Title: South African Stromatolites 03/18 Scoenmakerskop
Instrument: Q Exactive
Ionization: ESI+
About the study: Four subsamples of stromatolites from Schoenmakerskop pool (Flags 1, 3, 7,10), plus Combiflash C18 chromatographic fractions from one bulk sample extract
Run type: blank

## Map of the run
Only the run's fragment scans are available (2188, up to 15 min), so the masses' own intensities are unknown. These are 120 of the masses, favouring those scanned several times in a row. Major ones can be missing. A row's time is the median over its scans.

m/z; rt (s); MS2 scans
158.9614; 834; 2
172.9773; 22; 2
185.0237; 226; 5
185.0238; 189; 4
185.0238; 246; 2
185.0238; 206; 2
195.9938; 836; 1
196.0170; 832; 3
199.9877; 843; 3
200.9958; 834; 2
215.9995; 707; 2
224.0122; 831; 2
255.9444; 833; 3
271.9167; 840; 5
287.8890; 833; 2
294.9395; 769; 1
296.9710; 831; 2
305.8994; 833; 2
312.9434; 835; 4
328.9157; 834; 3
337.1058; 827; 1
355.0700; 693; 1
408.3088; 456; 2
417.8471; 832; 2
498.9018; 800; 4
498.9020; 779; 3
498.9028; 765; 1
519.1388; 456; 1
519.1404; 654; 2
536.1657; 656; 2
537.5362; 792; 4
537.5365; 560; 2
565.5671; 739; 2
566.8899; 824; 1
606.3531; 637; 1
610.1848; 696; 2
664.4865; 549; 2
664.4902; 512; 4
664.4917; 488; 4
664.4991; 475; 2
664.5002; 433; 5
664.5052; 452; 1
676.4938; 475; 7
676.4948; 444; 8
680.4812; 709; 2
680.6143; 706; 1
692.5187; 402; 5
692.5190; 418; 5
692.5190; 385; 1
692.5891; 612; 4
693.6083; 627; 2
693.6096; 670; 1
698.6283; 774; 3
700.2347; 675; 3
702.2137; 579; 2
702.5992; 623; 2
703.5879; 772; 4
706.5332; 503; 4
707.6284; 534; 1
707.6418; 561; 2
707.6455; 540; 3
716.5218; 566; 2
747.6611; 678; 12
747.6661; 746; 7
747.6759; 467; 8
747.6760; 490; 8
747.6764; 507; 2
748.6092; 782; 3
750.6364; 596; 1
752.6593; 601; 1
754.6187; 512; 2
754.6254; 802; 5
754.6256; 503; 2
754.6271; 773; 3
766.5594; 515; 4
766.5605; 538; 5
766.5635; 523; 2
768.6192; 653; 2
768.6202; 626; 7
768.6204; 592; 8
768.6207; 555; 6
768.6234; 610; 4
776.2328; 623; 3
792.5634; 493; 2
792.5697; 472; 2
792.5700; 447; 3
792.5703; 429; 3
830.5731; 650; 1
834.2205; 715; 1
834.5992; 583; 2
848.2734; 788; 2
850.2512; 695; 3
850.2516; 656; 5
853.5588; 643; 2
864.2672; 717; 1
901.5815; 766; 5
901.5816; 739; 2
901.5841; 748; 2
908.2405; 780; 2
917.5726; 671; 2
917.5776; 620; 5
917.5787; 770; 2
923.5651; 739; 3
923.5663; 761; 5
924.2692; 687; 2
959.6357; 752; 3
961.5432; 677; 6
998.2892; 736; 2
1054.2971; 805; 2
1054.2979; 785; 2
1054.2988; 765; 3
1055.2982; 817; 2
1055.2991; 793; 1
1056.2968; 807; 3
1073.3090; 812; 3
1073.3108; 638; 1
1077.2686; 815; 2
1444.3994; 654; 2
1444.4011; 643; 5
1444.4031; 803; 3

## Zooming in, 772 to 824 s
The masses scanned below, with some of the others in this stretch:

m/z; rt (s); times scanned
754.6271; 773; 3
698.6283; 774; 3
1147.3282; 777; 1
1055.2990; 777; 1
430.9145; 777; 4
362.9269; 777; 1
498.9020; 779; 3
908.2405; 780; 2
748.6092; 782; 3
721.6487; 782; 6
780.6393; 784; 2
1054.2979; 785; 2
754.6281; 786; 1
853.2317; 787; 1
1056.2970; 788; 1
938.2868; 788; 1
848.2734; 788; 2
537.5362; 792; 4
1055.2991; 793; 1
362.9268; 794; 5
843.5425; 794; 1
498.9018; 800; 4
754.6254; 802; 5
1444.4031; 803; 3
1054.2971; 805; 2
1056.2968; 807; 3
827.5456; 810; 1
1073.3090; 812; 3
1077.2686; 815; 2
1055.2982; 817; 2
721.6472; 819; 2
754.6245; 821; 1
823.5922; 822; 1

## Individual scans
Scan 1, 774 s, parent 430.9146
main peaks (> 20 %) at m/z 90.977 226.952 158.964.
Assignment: Likely salt cluster ion. Estimated probability 0.84.

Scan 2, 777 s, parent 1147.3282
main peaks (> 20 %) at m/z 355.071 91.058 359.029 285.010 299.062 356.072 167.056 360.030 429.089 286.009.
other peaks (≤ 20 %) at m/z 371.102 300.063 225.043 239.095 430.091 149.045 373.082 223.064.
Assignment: Likely siloxane background ion. Estimated probability 0.95.

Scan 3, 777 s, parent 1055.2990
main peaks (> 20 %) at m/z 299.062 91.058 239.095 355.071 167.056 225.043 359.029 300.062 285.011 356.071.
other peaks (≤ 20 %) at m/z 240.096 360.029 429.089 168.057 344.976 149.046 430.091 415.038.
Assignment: Likely siloxane background ion. Estimated probability 0.95.

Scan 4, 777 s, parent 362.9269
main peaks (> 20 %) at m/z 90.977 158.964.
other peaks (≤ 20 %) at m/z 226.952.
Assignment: Likely salt cluster ion. Estimated probability 0.80.

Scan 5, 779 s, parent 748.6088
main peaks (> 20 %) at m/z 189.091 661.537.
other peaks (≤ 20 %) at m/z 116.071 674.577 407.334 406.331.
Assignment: Best ion formula, uncertain: C43H83NNaO7+.
Peak formulas, by exact mass:
  116.071 C5H10NO2+
  189.091 C12H13O2+
  674.577 C42H76NO5+

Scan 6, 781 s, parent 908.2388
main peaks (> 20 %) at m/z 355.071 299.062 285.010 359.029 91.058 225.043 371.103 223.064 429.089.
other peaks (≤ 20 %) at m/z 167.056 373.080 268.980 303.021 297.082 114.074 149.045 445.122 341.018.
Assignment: Likely siloxane background ion. Estimated probability 0.95.

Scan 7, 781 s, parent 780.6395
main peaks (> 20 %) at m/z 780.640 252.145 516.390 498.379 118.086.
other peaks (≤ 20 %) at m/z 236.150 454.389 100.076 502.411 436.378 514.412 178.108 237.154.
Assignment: Best ion formula, uncertain: C46H86NO8+. Estimated probability 0.62.
Peak formulas, by exact mass:
  100.076 C5H10NO+
  118.086 C5H12NO2+
  178.108 C7H16NO4+
  236.150 C10H22NO5+
  252.145 C10H22NO6+
  436.378 C27H50NO3+
  454.389 C27H52NO4+
  498.379 C28H52NO6+
  502.411 C28H56NO6+
  514.412 C29H56NO6+
  516.390 C28H54NO7+
  780.640 precursor

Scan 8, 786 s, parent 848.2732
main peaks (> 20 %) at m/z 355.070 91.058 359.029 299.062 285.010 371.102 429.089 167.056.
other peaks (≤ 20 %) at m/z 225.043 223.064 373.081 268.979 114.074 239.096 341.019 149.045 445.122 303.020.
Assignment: Likely siloxane background ion. Estimated probability 0.95.

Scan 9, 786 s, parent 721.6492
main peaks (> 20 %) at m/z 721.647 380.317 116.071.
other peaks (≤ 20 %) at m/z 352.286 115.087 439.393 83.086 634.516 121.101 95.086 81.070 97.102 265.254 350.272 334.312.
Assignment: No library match. No formula scored well. Low-mass fragments fit 121.101 C9H13+, 116.071 C5H10NO2+, 115.087 C5H11N2O+, 95.086 C7H11+, 83.086 C6H11+, 81.070 C6H9+.

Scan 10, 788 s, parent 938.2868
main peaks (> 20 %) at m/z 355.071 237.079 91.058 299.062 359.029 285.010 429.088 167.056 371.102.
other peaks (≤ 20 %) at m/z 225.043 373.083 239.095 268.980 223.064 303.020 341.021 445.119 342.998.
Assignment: Likely siloxane background ion. Estimated probability 0.95.

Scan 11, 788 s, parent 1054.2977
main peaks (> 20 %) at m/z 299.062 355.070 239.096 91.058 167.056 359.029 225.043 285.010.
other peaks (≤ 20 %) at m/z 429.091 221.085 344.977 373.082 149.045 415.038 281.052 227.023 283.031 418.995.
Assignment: Likely siloxane background ion. Estimated probability 0.95.

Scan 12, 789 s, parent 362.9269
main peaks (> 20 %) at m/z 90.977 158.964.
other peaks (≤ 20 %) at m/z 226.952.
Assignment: Likely salt cluster ion. Estimated probability 0.80.

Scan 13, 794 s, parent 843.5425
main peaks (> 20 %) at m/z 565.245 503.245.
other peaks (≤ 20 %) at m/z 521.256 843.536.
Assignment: Best ion formula, uncertain: C53H71N4O5+. Estimated probability 0.54.
Peak formulas, by exact mass:
  503.245 C32H31N4O2+
  521.256 C32H33N4O3+
  565.245 C33H33N4O5+
  843.536 precursor

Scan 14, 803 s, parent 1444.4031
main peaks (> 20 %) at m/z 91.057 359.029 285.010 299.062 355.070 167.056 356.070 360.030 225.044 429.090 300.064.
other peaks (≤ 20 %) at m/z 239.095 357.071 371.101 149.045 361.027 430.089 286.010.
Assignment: Likely siloxane background ion. Estimated probability 0.95.

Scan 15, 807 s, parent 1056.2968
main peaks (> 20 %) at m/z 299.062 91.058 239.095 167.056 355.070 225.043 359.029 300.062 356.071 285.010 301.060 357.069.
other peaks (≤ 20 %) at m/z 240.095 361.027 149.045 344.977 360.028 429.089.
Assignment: Likely siloxane background ion. Estimated probability 0.95.

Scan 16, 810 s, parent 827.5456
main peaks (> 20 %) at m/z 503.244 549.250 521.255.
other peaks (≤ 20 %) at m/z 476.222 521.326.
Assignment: Best ion formula, uncertain: C53H71N4O4+. Estimated probability 0.66.
Peak formulas, by exact mass:
  476.222 C32H30NO3+
  503.244 C32H31N4O2+
  521.255 C32H33N4O3+
  521.326 C34H41N4O+
  549.250 C33H33N4O4+
Structure candidates for C53H70N4O4 [M+H]+, most likely first:
  C=Cc1c(C)c2cc3nc(c4c5[nH]c(cc6nc(cc1[nH]2)C(C)=C6CC)c(C)c5C(=O)C4=O)C(CCC(=O)OCC=C(C)CCCC(C)CCCC(C)CCCC(C)C)C3C (in silico), p=8%
  C=Cc1c(C)c2cc3nc(c4c5[nH]c(cc6nc(cc1[nH]2)C(C=O)=C6CC)c(C)c5C(=O)C4)C(CCC(=O)OCC=C(C)CCCC(C)CCCC(C)CCCC(C)C)C3C (in silico), p=7%
  something else, p=85%

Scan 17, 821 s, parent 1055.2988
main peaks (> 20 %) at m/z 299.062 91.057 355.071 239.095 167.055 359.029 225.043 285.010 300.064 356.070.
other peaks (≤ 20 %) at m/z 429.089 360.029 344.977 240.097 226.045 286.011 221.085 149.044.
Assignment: Likely siloxane background ion. Estimated probability 0.95.

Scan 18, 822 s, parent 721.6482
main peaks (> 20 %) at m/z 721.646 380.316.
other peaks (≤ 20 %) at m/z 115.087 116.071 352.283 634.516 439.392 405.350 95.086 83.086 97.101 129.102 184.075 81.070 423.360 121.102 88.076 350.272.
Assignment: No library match. No formula scored well. Low-mass fragments fit 121.102 C9H13+, 116.071 C5H10NO2+, 115.087 C5H11N2O+, 97.101 C7H13+, 95.086 C7H11+, 88.076 C4H10NO+, 83.086 C6H11+, 81.070 C6H9+.

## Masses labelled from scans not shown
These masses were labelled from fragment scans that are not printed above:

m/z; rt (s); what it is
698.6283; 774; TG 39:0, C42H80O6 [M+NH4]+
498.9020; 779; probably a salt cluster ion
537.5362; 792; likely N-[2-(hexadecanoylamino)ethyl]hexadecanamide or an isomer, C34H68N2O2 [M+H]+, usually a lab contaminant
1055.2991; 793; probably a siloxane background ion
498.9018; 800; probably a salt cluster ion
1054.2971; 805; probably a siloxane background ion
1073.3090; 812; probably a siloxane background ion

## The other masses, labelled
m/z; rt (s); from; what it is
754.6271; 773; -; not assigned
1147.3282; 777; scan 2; probably a siloxane background ion
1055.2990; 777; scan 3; probably a siloxane background ion
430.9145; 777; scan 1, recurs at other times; probably a salt cluster ion (perhaps background, or a peak's tail)
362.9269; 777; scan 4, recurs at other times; probably a salt cluster ion (perhaps background, or a peak's tail)
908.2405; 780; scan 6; probably a siloxane background ion
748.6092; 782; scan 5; tentatively C43H83NNaO7+
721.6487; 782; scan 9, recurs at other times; not assigned (perhaps background, or a peak's tail)
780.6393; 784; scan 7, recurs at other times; tentatively C46H86NO8+ (perhaps background, or a peak's tail)
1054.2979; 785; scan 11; probably a siloxane background ion
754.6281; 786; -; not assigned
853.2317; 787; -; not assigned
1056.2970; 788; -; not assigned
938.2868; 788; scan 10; probably a siloxane background ion
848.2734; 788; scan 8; probably a siloxane background ion
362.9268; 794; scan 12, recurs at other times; probably a salt cluster ion (perhaps background, or a peak's tail)
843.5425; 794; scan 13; tentatively C53H71N4O5+
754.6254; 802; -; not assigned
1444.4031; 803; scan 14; probably a siloxane background ion
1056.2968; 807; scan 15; probably a siloxane background ion
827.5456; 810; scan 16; tentatively C53H71N4O4+
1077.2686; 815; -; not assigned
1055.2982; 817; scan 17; probably a siloxane background ion
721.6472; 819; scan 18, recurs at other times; not assigned (perhaps background, or a peak's tail)
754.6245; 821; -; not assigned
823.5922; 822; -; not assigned